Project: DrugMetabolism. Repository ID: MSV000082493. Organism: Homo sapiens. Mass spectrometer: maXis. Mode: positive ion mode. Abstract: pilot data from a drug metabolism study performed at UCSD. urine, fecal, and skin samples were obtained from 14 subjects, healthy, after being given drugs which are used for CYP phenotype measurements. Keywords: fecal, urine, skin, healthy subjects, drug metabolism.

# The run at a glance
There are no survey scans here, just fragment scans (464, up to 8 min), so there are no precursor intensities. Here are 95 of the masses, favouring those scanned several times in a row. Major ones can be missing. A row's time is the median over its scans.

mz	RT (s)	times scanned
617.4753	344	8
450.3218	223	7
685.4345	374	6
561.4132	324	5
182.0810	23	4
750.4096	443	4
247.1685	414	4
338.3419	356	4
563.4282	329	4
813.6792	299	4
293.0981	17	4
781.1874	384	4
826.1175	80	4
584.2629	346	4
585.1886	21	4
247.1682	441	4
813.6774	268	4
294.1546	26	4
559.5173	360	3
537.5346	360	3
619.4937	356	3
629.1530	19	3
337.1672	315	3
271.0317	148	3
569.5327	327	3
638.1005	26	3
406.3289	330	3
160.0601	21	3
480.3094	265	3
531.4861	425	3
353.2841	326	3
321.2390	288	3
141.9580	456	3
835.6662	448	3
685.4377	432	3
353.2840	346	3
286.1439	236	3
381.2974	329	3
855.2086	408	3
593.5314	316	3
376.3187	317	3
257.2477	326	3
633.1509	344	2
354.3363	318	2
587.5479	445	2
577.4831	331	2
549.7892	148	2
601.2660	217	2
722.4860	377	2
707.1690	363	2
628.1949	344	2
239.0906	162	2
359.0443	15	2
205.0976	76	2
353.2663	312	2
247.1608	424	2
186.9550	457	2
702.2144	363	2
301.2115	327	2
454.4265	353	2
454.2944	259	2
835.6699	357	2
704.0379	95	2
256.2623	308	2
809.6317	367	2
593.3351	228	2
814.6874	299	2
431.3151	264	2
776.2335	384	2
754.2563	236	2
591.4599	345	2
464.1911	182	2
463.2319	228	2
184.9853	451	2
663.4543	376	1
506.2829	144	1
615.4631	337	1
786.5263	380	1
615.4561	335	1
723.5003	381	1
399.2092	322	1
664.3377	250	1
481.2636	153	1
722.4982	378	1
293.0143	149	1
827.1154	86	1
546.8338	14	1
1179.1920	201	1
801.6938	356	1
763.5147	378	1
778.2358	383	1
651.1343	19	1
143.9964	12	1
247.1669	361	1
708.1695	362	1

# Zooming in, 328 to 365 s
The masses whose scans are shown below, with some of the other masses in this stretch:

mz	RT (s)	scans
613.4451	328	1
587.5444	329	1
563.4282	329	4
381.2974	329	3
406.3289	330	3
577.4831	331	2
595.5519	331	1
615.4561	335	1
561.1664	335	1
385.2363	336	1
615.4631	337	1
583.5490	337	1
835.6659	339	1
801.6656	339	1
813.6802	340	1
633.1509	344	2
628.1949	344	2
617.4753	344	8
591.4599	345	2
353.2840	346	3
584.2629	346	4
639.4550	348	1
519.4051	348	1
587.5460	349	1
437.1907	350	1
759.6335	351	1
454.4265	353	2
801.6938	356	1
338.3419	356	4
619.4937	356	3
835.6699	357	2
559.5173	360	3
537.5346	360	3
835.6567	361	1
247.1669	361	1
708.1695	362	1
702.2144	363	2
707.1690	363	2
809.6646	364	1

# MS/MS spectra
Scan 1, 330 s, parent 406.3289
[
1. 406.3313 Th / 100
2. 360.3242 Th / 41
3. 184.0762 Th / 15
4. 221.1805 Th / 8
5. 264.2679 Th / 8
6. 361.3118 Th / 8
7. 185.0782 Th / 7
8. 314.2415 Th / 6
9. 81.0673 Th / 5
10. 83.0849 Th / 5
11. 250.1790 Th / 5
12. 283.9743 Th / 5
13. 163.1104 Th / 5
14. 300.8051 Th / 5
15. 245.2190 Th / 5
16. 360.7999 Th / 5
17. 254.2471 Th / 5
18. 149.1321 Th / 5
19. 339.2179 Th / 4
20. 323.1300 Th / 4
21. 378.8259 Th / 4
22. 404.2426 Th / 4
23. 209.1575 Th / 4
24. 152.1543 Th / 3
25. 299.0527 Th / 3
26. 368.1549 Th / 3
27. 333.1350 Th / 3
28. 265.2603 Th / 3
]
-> Mass differences fit CH2O2 to 360.3242. Fragments with one fitting formula: 149.1321 C11H17+, 83.0849 C6H11+. Formula candidates: C25H44NO3+ 0.47.

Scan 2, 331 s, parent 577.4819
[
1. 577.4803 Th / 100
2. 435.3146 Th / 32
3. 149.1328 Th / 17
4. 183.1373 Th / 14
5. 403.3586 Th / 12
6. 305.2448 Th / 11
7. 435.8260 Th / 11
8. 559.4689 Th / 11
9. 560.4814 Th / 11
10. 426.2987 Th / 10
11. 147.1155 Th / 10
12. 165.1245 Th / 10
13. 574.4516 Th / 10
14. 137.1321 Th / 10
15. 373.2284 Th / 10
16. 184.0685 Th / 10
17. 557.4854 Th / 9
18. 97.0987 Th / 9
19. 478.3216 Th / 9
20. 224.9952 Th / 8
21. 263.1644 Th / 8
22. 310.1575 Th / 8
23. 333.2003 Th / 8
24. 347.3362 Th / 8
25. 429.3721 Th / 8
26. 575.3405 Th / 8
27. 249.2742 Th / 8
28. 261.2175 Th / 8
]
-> Tentative composition C36H65O5+.

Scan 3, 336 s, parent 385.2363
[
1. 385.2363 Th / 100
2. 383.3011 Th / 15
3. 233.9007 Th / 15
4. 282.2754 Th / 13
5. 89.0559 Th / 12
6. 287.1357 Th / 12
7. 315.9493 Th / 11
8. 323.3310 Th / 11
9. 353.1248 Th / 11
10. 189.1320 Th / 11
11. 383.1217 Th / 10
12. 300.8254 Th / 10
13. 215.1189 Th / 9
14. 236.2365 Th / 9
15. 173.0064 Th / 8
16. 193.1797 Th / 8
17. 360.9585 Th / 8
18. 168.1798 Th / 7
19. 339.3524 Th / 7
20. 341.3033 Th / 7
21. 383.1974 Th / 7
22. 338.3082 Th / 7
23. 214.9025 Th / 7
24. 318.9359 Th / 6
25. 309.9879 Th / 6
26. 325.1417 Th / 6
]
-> Composition C22H34NaO4+; not identified further. This ion alone may not settle the call.

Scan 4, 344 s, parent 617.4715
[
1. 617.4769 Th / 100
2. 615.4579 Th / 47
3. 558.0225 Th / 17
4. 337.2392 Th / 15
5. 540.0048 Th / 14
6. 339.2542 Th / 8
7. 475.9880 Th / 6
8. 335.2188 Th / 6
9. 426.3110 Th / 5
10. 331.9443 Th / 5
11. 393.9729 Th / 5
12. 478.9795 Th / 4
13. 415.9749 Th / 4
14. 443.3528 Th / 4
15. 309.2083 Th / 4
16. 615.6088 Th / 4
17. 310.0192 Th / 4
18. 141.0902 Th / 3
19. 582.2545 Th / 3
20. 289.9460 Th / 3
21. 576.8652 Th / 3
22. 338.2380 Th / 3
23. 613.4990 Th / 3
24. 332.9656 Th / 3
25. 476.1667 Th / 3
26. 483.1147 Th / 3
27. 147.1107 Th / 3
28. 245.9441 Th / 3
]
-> Tentative composition C36H66NaO6+. This scan alone may not settle the call.

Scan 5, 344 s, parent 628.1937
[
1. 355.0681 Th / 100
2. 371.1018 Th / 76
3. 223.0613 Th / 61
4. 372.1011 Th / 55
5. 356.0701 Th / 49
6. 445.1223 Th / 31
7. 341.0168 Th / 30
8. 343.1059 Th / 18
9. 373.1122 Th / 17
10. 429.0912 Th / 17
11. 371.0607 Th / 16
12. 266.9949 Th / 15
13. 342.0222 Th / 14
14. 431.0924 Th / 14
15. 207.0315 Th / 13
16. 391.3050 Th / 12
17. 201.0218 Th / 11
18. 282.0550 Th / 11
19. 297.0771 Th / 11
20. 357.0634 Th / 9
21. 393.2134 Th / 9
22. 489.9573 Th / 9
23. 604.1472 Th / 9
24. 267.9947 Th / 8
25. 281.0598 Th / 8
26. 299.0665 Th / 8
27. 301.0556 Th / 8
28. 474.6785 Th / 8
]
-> Reads as siloxane background ion. Confidence 0.95.

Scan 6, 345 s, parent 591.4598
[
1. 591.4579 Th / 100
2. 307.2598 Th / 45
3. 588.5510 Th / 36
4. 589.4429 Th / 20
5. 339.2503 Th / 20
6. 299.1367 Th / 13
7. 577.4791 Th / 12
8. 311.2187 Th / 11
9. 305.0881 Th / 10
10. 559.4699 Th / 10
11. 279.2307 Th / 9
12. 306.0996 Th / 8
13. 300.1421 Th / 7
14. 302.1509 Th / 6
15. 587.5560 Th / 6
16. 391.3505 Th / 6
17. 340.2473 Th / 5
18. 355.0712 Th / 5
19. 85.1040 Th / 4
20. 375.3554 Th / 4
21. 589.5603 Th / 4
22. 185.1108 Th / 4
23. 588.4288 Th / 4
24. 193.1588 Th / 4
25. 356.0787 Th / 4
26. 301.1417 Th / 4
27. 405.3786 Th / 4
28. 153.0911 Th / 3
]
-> Tentative composition C36H63O6+. This scan alone may not settle the call.

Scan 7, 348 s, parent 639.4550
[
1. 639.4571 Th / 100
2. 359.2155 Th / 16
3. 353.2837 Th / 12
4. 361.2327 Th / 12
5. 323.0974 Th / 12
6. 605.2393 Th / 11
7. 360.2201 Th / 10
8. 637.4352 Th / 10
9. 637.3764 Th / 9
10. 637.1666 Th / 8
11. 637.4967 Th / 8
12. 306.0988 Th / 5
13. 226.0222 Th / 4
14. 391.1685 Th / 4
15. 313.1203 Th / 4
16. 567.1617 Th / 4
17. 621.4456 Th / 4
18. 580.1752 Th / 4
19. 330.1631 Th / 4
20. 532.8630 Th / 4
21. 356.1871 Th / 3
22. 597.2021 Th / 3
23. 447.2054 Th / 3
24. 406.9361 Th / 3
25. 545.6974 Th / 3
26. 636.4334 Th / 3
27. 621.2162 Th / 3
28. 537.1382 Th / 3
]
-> Tentative composition C38H64NaO6+. This scan alone may not settle the call.

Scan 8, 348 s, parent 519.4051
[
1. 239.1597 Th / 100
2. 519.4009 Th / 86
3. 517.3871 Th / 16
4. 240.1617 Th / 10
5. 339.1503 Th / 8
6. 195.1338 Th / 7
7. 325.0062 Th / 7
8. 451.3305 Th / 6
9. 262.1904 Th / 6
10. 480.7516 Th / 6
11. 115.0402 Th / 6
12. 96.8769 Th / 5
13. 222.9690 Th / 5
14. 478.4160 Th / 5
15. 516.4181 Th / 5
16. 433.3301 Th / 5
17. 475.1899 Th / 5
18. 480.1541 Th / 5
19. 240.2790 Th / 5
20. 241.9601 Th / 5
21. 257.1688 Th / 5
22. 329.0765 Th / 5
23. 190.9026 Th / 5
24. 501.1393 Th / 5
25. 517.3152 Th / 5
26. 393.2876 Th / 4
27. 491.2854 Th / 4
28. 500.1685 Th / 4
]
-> Tentative composition C32H55O5+. This scan alone may not settle the call.

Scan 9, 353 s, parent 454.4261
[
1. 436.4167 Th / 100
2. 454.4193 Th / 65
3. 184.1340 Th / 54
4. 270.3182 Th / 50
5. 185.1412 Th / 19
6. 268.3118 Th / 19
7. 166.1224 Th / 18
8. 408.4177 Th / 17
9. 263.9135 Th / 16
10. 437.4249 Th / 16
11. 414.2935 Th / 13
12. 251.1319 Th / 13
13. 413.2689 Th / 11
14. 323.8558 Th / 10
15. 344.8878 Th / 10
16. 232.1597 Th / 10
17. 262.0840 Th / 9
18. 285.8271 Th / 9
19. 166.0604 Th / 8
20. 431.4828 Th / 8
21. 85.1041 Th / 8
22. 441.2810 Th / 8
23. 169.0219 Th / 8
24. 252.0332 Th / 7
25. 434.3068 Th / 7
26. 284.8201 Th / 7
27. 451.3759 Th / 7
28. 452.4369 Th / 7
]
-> Tentative composition C28H56NO3+. Confidence 0.83.
Fragment ions: 166.1224 C10H16NO+ | 184.1340 C10H18NO2+ | 408.4177 C27H54NO+ loss of CH2O2 | 436.4167 C28H54NO2+ loss of H2O | 454.4193 C28H56NO3+ precursor

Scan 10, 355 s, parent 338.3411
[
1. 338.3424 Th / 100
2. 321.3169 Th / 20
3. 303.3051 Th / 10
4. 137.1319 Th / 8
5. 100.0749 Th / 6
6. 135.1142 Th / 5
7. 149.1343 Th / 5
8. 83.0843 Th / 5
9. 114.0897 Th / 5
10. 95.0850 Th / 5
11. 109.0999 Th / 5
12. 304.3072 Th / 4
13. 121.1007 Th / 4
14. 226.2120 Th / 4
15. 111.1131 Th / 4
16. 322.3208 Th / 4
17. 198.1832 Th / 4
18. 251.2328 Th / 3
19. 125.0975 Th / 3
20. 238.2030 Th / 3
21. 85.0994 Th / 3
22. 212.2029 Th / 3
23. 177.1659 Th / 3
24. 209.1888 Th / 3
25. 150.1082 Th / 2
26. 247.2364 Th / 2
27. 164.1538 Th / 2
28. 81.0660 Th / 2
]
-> A weak lead: FA 22:1 amide, C22H43NO, [M+H]+. Confidence 0.58.
Fragment ions: 83.0843 C6H11+ | 85.0994 C6H13+ | 95.0850 C7H11+ | 100.0749 C5H10NO+ | 109.0999 C8H13+ | 114.0897 C6H12NO+ | 121.1007 C9H13+ | 137.1319 C10H17+ | 198.1832 C12H24NO+ | 209.1888 C14H25O+ | 303.3051 C22H39+ loss of H2O + NH3 | 321.3169 C22H41O+ loss of NH3 | 338.3424 C22H44NO+ precursor

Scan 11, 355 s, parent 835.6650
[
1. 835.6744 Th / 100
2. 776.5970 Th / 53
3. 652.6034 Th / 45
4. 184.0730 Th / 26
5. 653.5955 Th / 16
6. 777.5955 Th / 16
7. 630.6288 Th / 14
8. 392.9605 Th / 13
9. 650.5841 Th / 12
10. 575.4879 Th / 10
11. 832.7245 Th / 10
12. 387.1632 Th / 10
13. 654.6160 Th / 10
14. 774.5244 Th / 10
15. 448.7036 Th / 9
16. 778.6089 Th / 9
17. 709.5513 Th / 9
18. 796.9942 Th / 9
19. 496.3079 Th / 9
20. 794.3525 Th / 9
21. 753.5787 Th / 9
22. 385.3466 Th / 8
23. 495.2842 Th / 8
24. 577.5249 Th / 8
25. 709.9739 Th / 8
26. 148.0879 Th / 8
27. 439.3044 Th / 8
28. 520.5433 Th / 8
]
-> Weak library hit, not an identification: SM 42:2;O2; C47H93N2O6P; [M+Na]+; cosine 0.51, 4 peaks.

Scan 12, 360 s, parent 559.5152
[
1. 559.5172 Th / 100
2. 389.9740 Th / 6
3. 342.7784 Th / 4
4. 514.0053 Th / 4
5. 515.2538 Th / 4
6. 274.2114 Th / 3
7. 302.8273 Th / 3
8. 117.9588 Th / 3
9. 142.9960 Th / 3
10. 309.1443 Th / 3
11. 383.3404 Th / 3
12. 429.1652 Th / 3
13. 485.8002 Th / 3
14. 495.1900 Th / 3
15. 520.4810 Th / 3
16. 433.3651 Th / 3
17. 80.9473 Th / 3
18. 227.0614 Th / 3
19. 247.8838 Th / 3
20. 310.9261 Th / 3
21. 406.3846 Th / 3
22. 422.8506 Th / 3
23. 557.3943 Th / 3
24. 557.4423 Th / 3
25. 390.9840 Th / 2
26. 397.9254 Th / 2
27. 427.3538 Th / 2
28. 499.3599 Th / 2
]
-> Tentative composition C34H68N2NaO2+. This ion alone may not settle the call.

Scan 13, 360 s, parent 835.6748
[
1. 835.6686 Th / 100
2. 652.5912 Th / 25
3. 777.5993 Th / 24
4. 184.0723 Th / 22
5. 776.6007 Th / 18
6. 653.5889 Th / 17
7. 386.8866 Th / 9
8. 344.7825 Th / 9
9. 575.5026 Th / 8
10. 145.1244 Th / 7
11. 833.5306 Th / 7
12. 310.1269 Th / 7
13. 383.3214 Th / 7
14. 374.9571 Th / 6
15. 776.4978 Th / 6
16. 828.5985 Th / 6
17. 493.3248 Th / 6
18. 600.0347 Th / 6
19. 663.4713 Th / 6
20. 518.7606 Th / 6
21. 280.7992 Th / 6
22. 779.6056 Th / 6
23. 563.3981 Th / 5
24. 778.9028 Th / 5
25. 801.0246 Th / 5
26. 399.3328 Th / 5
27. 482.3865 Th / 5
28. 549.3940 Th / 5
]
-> A weak lead: SM 42:2;O2, C47H93N2O6P, [M+Na]+. This scan alone may not settle the call. Confidence 0.64.
Fragment ions: 549.3940 C26H59N2NaO6P+ | 663.4713 C37H69NaO6P+ | 835.6686 C47H93N2NaO6P+ precursor

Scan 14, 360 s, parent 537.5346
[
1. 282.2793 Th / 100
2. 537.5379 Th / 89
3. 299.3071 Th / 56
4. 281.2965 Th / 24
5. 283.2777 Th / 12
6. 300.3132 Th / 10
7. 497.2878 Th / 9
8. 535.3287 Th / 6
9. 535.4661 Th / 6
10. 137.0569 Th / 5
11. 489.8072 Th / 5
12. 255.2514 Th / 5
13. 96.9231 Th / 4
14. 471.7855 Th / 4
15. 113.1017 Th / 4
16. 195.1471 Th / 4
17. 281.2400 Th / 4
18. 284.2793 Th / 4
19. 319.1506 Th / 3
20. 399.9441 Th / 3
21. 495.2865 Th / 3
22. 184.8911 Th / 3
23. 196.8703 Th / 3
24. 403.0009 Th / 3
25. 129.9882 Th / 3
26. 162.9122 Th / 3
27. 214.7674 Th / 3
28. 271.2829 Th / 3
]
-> [M+H]+ of C34H68N2O2; a weak lead is N-[2-(hexadecanoylamino)ethyl]hexadecanamide, CCCCCCCCCCCCCCCC(=O)NCCNC(=O)CCCCCCCCCCCCCCC or something close to it. Confidence 0.63. Class: Fatty Acyls. This scan alone may not settle the call.
Fragment ions: 281.2965 C18H37N2+ | 282.2793 C18H36NO+ | 299.3071 C18H39N2O+ | 537.5379 C34H69N2O2+ precursor

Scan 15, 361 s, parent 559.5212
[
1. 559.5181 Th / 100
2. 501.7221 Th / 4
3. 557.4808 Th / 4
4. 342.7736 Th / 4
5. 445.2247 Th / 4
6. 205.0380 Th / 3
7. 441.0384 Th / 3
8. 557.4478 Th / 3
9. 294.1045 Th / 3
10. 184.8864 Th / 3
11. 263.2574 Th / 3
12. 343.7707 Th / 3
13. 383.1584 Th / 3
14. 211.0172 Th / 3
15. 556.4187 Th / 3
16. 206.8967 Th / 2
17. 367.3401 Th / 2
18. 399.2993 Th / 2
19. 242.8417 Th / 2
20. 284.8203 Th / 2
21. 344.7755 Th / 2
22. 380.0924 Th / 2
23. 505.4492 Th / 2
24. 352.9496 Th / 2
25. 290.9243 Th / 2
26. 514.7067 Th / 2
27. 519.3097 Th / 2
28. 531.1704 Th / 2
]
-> Comes out with scan 14, and the two masses fit one molecule, C34H68N2O2, as [M+H]+ there and [M+Na]+ here. So this ion is probably C34H68N2NaO2+.

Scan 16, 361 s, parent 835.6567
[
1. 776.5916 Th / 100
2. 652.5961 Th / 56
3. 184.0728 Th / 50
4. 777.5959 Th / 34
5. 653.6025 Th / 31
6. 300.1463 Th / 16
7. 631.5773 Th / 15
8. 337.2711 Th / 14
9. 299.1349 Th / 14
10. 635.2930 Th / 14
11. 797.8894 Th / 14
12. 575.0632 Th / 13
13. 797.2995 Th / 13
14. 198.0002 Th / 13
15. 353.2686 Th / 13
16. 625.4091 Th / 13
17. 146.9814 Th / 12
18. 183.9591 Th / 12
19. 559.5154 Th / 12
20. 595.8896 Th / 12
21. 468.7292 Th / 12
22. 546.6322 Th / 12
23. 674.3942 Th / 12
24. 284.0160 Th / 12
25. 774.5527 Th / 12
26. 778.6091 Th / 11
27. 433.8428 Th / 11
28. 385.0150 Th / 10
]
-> A weak lead: SM 42:2;O2, C47H93N2O6P, [M+Na]+. This scan alone may not settle the call. Confidence 0.65.
Fragment ions: 146.9814 C2H5NaO4P+ | 776.5916 C44H84NNaO6P+ loss of C3H9N | 778.6091 C44H86NNaO6P+ loss of C3H7N

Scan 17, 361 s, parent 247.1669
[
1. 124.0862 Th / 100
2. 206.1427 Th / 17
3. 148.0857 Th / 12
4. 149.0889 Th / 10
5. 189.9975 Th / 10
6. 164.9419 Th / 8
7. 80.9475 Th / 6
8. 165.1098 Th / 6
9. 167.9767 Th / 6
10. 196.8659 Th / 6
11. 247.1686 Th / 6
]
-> Tentative composition C12H19N6+. This scan alone may not settle the call. Confidence 0.90.
Fragment ions: 124.0862 C6H10N3+ | 148.0857 C8H10N3+ loss of C4H9N3

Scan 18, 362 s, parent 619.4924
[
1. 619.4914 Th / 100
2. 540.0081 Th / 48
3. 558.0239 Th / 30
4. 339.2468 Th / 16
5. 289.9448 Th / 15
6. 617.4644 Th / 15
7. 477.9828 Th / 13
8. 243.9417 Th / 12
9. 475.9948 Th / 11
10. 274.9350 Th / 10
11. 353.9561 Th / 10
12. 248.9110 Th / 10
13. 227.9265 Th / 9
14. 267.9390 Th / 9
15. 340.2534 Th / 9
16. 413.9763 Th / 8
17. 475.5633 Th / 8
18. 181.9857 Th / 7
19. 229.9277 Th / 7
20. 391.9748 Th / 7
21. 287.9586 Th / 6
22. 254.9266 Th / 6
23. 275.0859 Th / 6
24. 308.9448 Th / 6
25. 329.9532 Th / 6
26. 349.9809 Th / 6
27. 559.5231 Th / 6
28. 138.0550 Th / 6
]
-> Tentative composition C38H67O6+. This scan alone may not settle the call. Much of the strong signal is not assigned to this ion.

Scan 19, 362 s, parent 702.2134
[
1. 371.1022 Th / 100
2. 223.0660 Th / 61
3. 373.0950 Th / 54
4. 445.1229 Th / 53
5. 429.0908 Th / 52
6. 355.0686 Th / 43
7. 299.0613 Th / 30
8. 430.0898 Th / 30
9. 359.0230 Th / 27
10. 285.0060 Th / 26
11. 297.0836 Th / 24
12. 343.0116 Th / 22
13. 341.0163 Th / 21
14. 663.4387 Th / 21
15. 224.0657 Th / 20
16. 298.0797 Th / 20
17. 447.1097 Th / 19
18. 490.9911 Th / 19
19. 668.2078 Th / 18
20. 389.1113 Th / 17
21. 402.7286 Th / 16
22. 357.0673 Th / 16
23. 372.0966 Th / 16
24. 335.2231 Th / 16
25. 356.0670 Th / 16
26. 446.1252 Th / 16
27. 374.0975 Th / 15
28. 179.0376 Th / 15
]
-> Reads as siloxane background ion. This scan alone may not settle the call. Confidence 0.93.

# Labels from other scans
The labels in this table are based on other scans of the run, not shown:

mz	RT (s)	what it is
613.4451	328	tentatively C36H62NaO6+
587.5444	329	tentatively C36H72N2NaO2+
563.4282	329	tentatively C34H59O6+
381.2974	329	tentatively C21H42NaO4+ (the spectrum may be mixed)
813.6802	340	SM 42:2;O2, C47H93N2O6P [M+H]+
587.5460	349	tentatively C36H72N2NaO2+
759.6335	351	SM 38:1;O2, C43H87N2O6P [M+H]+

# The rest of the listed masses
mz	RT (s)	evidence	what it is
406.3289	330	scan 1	unknown
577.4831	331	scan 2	tentatively C36H65O5+
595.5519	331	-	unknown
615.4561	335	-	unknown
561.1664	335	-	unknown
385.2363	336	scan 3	probably C22H34NaO4+
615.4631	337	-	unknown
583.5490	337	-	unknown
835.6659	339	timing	probably [M+Na]+ of the molecule that gives 813.6802 (SM 42:2;O2)
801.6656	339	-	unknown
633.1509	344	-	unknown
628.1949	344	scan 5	probably a siloxane background ion
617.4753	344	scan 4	tentatively C36H66NaO6+
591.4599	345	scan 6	tentatively C36H63O6+
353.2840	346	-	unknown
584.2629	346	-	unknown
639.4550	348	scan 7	tentatively C38H64NaO6+
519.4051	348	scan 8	tentatively C32H55O5+
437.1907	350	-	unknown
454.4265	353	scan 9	tentatively C28H56NO3+
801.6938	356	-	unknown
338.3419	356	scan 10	tentatively FA 22:1 amide, C22H43NO [M+H]+, usually a lab contaminant
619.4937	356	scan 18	tentatively C38H67O6+ (the spectrum may be mixed)
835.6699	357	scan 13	tentatively SM 42:2;O2, C47H93N2O6P [M+Na]+
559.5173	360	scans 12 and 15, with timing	probably [M+Na]+ of the molecule that gives 537.5346 (tentatively N-[2-(hexadecanoylamino)ethyl]hexadecanamide or an isomer), usually a lab contaminant
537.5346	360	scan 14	tentatively N-[2-(hexadecanoylamino)ethyl]hexadecanamide or an isomer, C34H68N2O2 [M+H]+, usually a lab contaminant
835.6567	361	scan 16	tentatively SM 42:2;O2, C47H93N2O6P [M+Na]+
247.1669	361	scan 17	tentatively C12H19N6+
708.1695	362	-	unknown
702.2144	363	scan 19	probably a siloxane background ion
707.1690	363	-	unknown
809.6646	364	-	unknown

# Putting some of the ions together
- At 340 s, 2 masses probably come from one molecule, SM 42:2;O2 (C47H93N2O6P): 813.6802 [M+H]+ and 835.6659 [M+Na]+.
- At 360 s, 2 masses probably come from one molecule, tentatively N-[2-(hexadecanoylamino)ethyl]hexadecanamide or an isomer (C34H68N2O2), usually a lab contaminant: 537.5346 [M+H]+ and 559.5173 [M+Na]+.